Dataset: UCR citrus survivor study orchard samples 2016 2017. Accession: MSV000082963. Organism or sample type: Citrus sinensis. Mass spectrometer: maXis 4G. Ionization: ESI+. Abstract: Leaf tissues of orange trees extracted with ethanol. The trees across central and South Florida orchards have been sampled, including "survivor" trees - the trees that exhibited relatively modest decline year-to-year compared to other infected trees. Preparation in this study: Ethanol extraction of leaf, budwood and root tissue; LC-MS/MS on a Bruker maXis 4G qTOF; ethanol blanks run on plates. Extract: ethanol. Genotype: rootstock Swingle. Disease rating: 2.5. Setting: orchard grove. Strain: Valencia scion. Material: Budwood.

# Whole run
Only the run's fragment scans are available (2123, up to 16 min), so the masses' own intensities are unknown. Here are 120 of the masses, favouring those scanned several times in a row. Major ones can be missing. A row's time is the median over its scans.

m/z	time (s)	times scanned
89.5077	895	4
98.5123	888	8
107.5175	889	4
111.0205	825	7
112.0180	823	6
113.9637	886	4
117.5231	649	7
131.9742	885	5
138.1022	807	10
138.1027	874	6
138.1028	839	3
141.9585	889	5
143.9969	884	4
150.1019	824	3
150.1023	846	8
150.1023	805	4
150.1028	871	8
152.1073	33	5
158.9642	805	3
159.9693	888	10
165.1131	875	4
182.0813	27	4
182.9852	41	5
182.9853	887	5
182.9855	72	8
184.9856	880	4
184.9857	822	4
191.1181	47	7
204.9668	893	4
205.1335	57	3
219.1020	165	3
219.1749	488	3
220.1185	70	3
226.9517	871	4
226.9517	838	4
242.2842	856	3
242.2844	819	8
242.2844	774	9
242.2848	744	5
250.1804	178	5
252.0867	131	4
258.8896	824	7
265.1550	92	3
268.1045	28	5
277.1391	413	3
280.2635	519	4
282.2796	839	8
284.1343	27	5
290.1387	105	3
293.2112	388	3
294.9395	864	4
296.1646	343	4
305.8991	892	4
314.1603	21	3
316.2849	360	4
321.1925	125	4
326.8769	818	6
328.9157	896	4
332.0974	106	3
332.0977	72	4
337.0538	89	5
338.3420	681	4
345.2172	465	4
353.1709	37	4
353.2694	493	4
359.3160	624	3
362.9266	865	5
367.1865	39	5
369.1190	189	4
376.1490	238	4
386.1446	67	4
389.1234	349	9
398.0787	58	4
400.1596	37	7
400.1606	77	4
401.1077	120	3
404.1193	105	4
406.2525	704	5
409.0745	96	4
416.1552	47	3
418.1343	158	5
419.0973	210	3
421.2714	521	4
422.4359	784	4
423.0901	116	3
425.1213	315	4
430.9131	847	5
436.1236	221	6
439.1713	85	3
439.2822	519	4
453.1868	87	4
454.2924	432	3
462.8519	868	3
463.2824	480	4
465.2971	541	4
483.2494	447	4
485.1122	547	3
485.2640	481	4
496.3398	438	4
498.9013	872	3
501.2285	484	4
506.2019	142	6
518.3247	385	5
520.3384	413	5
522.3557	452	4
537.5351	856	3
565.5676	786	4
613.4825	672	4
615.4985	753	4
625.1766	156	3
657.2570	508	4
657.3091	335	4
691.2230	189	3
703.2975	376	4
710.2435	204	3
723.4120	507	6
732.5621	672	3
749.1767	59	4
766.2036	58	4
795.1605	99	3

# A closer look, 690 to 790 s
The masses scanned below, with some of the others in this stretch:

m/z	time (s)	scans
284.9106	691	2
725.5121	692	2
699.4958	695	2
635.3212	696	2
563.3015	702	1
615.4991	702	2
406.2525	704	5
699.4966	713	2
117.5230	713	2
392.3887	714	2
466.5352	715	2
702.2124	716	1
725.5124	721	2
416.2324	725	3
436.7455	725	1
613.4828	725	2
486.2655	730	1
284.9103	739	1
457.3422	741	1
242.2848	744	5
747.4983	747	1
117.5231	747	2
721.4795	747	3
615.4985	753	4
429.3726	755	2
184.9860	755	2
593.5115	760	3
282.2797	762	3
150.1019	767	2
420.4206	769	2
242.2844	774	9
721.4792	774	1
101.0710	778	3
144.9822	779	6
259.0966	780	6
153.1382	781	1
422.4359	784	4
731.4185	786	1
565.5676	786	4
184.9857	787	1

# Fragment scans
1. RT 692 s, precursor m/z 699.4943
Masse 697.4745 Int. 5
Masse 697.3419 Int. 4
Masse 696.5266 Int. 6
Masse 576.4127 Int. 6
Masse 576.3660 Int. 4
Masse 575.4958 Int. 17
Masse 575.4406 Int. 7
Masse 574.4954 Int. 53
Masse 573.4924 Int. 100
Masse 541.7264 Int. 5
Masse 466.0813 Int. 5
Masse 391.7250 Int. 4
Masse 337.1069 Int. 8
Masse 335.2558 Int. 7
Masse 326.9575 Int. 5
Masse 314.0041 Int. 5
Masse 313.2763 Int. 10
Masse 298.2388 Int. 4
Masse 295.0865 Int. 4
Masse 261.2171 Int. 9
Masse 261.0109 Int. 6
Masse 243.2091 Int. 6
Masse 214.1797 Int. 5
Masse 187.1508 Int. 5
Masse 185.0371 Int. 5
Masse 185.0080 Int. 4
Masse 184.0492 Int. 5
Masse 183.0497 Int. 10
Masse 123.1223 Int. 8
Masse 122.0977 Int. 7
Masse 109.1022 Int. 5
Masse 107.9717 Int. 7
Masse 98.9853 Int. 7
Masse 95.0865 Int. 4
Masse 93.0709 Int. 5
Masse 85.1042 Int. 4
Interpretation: Ion C39H72O8P+, likely [M+H]+ of C39H71O8P; structure open. Likely class: Glycerophospholipids.
Candidates for C39H71O8P [M+H]+, with the chance of each:
CCCCC=CCC=CCCCCCCCC(=O)OC(COC(=O)CCCCCCCC=CCCCCCCC)COP(=O)(O)OCC (0.15)
CCC=CCC=CCC=CCCCCCCCC(=O)OC(COC(=O)CCCCCCCCCCCCCCC)COP(=O)(O)OCC (0.14)
CCC=CCC=CCC=CCCCCCCCCCC(=O)OC(COC(=O)CCCCCCCCCCCCC)COP(=O)(O)OCC (0.06)
CCCCCC=CCC=CCCCCCCCC(=O)OC(COC(=O)CCCCCCCC=CCCCCCC)COP(=O)(O)OCC (0.05)
CCCC=CCCCCCCCC(=O)OCC(COP(=O)(O)OCC)OC(=O)CCCCCCCCCC=CCC=CCCCCCC (0.05)
something else (0.55)
Peak formulas, by exact mass:
93.0709: C7H9+
95.0865: C7H11+
98.9853: H4O4P+
109.1022: C8H13+
185.0371: C8H10O3P+
243.2091: C18H27+
313.2763: C19H37O3+
335.2558: C21H35O3+
573.4924: C37H65O4+
575.4406: C32H64O6P+

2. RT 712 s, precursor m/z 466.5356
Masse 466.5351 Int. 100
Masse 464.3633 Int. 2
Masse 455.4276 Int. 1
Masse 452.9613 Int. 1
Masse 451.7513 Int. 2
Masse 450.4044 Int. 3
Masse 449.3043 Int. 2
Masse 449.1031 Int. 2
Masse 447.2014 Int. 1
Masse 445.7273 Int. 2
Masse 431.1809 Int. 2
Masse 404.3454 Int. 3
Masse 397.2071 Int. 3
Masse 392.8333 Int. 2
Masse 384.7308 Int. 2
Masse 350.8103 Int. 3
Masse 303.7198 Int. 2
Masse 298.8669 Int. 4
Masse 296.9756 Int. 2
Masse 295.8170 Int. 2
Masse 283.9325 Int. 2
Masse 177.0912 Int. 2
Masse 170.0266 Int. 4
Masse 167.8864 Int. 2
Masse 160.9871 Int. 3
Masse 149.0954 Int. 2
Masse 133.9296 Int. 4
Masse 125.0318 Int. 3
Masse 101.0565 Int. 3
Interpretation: Best ion formula, uncertain: C32H68N+. A better scan would help confirm this.

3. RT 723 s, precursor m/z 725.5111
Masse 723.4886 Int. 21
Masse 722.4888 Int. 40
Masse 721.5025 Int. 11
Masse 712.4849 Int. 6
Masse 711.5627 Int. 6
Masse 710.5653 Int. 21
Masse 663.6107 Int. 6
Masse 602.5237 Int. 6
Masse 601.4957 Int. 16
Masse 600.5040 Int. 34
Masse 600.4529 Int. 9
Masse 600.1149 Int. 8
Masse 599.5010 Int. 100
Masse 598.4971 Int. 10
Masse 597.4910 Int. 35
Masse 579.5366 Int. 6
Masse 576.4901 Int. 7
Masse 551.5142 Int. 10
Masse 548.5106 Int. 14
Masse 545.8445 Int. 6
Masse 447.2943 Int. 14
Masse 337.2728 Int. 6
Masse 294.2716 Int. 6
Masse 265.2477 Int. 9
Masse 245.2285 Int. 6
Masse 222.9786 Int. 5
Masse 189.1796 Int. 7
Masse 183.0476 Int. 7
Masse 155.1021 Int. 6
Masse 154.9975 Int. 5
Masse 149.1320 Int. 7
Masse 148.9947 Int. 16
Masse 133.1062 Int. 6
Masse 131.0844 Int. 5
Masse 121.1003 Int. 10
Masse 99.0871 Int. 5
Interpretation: Likely CCCCCC=CCC=CCCCCCCCC(=O)OCC(COP(=O)(O)OCC)OC(=O)CCCCCCCC=CCC=CCCCCC or a close isomer (C41H73O8P, [M+H]+). Likely class: Glycerophospholipids.
Candidates for C41H73O8P [M+H]+, with the chance of each:
CCCCCC=CCC=CCCCCCCCC(=O)OCC(COP(=O)(O)OCC)OC(=O)CCCCCCCC=CCC=CCCCCC (0.05)
CCCCC=CCCCCCCCC(=O)OCC(COP(=O)(O)OCC)OC(=O)CCCCCCCCC=CCC=CCC=CCCCCC (0.04)
CCC=CCC=CCC=CCCCCCCCC(=O)OC(COC(=O)CCCCCCCC=CCCCCCCCC)COP(=O)(O)OCC (0.04)
CCCC=CCC=CCCCCCCCC(=O)OCC(COP(=O)(O)OCC)OC(=O)CCCCCCCCCC=CCC=CCCCCC (0.04)
CCC=CCC=CCC=CCCCCCCCCCC(=O)OC(COC(=O)CCCCCCCC=CCCCCCC)COP(=O)(O)OCC (0.04)
something else (0.79)
Peak formulas, by exact mass:
121.1003: C9H13+
131.0844: C10H11+
149.1320: C11H17+
245.2285: C18H29+
337.2728: C21H37O3+
579.5366: C37H71O4+
601.4957: C35H70O5P+

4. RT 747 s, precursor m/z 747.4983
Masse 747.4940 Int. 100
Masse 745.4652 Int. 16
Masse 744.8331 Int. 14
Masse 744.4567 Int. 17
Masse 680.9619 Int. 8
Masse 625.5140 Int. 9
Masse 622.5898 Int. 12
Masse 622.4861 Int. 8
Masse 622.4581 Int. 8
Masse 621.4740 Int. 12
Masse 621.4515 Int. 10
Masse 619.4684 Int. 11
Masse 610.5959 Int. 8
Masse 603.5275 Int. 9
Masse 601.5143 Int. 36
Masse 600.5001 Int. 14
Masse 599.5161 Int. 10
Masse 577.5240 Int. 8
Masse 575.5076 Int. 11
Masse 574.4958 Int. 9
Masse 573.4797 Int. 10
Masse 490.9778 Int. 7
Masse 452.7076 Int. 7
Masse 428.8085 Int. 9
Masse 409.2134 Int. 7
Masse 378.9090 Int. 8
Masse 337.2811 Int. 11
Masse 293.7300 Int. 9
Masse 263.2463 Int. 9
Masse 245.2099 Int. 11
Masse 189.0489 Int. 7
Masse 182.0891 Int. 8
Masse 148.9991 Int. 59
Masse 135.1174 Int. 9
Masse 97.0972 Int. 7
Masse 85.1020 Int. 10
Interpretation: By mass alone: 135.1174 C10H15+, 85.1020 C6H13+.

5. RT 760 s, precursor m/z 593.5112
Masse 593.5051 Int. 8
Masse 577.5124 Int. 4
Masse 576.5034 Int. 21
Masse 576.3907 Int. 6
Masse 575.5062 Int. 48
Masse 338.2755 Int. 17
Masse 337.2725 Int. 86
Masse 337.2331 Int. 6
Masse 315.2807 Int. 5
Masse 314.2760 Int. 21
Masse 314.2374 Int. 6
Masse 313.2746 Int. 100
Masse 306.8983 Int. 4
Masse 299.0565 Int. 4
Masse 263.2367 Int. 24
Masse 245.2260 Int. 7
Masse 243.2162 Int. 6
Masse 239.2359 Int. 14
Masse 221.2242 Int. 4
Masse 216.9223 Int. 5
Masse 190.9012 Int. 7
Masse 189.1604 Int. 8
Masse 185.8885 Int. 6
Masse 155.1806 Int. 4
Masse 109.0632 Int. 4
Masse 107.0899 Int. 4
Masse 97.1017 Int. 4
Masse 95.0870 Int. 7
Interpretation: Ion C37H69O5+, likely [M+H]+ of C37H68O5; structure open. Likely class: Glycerolipids.
Peak formulas, by exact mass:
95.0870: C7H11+
97.1017: C7H13+
155.1806: C11H23+
239.2359: C16H31O+
245.2260: C18H29+
263.2367: C18H31O+
313.2746: C19H37O3+
337.2725: C21H37O3+
575.5062: C37H67O4+

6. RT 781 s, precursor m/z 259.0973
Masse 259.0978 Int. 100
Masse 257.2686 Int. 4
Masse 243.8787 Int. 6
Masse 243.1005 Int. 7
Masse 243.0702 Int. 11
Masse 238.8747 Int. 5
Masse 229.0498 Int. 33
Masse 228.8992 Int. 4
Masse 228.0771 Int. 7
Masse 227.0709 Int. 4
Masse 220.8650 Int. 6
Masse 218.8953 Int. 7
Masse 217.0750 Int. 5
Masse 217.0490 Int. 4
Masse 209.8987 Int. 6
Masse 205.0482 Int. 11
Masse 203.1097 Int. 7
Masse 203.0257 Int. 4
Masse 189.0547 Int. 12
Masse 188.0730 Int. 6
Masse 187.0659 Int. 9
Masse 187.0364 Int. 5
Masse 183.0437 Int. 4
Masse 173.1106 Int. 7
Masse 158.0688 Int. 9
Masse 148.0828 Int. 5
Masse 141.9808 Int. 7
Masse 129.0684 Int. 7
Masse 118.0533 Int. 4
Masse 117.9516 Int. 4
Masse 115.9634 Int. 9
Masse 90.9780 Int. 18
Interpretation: Best ion formula, uncertain: C15H15O4+.

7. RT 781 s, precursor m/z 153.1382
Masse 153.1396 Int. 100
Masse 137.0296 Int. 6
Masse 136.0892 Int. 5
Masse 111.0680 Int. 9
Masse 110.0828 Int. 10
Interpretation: Best ion formula, uncertain: C9H17N2+.

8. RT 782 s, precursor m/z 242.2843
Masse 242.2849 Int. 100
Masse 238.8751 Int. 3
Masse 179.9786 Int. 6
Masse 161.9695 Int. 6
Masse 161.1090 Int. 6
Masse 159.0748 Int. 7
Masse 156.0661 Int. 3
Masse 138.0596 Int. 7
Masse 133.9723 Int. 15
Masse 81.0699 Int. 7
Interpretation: Best ion formula, uncertain: C16H36N+.

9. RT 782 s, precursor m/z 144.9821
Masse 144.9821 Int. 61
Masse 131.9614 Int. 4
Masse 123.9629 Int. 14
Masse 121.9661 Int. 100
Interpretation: Likely inorganic or metal-containing ion.

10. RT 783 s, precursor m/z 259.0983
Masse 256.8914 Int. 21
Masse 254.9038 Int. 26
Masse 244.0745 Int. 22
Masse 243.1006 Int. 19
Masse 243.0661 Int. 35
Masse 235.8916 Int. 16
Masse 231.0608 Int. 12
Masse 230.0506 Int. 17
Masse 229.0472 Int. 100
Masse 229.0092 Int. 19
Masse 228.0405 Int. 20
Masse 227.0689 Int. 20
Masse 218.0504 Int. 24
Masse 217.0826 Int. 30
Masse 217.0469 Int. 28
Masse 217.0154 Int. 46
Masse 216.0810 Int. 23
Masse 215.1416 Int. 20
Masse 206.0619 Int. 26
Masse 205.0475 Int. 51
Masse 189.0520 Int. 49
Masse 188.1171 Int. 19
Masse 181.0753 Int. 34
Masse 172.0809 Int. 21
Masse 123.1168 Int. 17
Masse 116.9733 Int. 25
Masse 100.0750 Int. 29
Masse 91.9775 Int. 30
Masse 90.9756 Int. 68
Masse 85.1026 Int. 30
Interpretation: By mass alone: 123.1168 C9H15+.

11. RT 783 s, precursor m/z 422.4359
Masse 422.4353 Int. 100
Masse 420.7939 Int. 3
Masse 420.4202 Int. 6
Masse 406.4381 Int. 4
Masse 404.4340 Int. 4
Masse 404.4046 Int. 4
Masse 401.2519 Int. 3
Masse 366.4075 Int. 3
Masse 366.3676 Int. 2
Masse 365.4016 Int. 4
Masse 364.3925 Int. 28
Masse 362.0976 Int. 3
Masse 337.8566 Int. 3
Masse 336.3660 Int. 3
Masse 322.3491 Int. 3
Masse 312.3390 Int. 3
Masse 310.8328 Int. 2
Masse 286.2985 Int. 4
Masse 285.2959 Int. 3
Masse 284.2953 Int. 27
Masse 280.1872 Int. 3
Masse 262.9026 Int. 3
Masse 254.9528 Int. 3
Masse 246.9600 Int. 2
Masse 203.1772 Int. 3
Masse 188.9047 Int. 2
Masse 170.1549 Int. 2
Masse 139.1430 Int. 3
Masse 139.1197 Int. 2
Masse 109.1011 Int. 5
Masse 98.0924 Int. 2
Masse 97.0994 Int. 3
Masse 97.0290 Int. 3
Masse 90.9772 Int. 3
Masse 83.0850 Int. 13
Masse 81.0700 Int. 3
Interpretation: Best ion formula, uncertain: C28H56NO+.
Peak formulas, by exact mass:
81.0700: C6H9+
83.0850: C6H11+
109.1011: C8H13+
170.1549: C10H20NO+
284.2953: C18H38NO+
322.3491: C22H44N+
336.3660: C23H46N+
364.3925: C25H50N+
366.4075: C25H52N+
422.4353: C28H56NO+ precursor

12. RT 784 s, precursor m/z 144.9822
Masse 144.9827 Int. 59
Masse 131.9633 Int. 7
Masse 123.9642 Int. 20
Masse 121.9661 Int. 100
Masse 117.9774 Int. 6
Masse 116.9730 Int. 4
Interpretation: Likely inorganic or metal-containing ion.

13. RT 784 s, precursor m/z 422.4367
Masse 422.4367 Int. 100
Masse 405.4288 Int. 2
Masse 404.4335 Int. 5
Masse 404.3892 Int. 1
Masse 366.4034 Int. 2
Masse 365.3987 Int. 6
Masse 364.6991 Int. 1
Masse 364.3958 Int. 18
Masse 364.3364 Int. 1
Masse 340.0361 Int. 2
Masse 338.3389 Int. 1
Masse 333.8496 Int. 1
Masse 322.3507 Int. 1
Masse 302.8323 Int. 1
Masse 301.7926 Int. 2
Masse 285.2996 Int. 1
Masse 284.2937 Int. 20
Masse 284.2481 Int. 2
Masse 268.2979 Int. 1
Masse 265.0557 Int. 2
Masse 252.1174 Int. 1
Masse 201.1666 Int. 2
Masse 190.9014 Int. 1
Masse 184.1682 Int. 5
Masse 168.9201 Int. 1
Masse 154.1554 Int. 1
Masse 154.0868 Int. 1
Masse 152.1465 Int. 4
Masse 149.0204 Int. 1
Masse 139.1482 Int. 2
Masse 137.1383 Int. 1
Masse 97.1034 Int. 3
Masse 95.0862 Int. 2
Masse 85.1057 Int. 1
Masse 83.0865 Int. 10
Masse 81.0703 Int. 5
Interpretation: Best ion formula, uncertain: C28H56NO+.
Peak formulas, by exact mass:
81.0703: C6H9+
83.0865: C6H11+
95.0862: C7H11+
139.1482: C10H19+
284.2937: C18H38NO+
364.3958: C25H50N+
422.4367: C28H56NO+ precursor

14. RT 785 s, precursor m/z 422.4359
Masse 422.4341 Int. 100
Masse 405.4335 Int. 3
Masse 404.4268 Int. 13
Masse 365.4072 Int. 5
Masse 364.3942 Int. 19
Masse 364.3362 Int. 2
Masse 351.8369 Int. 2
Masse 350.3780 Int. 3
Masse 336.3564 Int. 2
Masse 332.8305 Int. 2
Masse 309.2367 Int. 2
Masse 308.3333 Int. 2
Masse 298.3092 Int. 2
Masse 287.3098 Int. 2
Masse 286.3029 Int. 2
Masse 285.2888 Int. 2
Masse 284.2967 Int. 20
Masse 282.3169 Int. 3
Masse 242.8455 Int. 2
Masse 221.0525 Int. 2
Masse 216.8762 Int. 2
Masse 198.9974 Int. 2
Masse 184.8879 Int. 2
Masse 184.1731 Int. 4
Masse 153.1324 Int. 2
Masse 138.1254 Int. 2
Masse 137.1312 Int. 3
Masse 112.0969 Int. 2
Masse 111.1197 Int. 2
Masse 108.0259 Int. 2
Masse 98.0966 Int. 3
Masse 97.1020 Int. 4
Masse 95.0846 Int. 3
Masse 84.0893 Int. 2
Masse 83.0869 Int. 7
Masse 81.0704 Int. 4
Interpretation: Best ion formula, uncertain: C28H56NO+.
Peak formulas, by exact mass:
81.0704: C6H9+
83.0869: C6H11+
95.0846: C7H11+
97.1020: C7H13+
98.0966: C6H12N+
282.3169: C19H40N+
284.2967: C18H38NO+
298.3092: C19H40NO+
308.3333: C21H42N+
350.3780: C24H48N+
364.3942: C25H50N+
404.4268: C28H54N+
422.4341: C28H56NO+ precursor

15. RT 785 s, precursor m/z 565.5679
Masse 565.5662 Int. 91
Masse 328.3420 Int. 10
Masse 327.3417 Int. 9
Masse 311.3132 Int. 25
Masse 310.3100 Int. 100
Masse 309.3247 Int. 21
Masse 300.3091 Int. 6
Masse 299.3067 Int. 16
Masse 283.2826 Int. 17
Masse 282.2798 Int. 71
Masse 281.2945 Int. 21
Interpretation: Likely N-[2-(hexadecanoylamino)ethyl]octadecanamide, CCCCCCCCCCCCCCCCCC(=O)NCCNC(=O)CCCCCCCCCCCCCCC or a close isomer (C36H72N2O2, [M+H]+).
Peak formulas, by exact mass:
281.2945: C18H37N2+
282.2798: C18H36NO+
299.3067: C18H39N2O+
309.3247: C20H41N2+
310.3100: C20H40NO+
565.5662: C36H73N2O2+ precursor

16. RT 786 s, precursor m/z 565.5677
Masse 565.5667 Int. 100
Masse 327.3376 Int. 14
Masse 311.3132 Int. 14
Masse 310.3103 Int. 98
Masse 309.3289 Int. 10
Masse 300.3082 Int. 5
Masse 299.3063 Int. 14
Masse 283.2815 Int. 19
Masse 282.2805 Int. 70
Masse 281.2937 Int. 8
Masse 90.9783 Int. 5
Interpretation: Likely N-[2-(hexadecanoylamino)ethyl]octadecanamide, CCCCCCCCCCCCCCCCCC(=O)NCCNC(=O)CCCCCCCCCCCCCCC or a close isomer (C36H72N2O2, [M+H]+).
Peak formulas, by exact mass:
281.2937: C18H37N2+
282.2805: C18H36NO+
299.3063: C18H39N2O+
309.3289: C20H41N2+
310.3103: C20H40NO+
327.3376: C20H43N2O+
565.5667: C36H73N2O2+ precursor

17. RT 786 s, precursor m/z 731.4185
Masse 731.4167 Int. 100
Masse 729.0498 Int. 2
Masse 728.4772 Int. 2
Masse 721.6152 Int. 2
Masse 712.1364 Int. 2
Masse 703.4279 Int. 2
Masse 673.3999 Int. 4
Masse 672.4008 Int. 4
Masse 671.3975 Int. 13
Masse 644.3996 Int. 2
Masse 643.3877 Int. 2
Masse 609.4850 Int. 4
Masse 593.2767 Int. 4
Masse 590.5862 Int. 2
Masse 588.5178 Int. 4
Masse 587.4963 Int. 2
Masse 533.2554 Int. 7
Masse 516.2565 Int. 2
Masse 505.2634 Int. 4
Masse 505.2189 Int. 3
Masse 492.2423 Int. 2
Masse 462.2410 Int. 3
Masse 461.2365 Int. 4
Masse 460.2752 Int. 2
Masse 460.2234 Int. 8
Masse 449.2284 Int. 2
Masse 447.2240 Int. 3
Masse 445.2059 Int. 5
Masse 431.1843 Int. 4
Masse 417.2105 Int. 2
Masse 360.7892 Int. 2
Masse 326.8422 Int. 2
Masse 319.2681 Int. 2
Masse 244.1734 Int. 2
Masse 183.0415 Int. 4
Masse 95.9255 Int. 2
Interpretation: Neutral losses: CO to 703.4279, C2H4O2 to 671.3975.

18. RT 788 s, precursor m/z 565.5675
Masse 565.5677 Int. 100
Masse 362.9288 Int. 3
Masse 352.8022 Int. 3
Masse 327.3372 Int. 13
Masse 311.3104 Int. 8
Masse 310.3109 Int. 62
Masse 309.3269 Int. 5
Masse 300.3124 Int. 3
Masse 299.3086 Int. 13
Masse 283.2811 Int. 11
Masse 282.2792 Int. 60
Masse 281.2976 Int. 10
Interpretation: Likely N-[2-(hexadecanoylamino)ethyl]octadecanamide, CCCCCCCCCCCCCCCCCC(=O)NCCNC(=O)CCCCCCCCCCCCCCC or a close isomer (C36H72N2O2, [M+H]+).
Peak formulas, by exact mass:
281.2976: C18H37N2+
282.2792: C18H36NO+
299.3086: C18H39N2O+
309.3269: C20H41N2+
310.3109: C20H40NO+
327.3372: C20H43N2O+
565.5677: C36H73N2O2+ precursor

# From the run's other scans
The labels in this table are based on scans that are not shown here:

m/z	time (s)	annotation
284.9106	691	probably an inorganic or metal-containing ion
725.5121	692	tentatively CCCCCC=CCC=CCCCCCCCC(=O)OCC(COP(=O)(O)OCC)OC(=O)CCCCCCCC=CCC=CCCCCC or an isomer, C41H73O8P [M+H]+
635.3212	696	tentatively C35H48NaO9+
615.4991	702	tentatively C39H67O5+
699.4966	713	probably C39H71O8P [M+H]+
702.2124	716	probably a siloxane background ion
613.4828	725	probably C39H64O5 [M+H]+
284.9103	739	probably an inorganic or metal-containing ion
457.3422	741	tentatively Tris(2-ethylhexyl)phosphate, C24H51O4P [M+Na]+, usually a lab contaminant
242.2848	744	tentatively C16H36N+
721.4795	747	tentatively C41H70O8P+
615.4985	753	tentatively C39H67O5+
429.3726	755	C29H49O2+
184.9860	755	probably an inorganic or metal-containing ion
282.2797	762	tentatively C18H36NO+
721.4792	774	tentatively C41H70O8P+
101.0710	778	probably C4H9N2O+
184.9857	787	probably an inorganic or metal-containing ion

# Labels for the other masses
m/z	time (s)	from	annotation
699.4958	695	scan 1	probably C39H71O8P [M+H]+
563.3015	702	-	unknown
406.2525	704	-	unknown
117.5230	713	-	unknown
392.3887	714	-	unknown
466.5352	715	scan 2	tentatively C32H68N+
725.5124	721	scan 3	likely CCCCCC=CCC=CCCCCCCCC(=O)OCC(COP(=O)(O)OCC)OC(=O)CCCCCCCC=CCC=CCCCCC or an isomer, C41H73O8P [M+H]+
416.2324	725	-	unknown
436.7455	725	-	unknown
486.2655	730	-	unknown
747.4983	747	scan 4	unknown
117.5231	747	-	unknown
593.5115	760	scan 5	probably C37H68O5 [M+H]+
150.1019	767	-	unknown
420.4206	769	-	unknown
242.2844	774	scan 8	tentatively C16H36N+
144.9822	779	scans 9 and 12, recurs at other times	probably an inorganic or metal-containing ion (perhaps background, or a peak's tail)
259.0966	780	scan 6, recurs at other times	tentatively C15H15O4+ (perhaps background, or a peak's tail)
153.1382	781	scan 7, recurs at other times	tentatively C9H17N2+ (perhaps background, or a peak's tail)
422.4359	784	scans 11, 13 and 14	tentatively C28H56NO+
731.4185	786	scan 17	unknown
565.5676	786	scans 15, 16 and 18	likely N-[2-(hexadecanoylamino)ethyl]octadecanamide or an isomer, C36H72N2O2 [M+H]+, usually a lab contaminant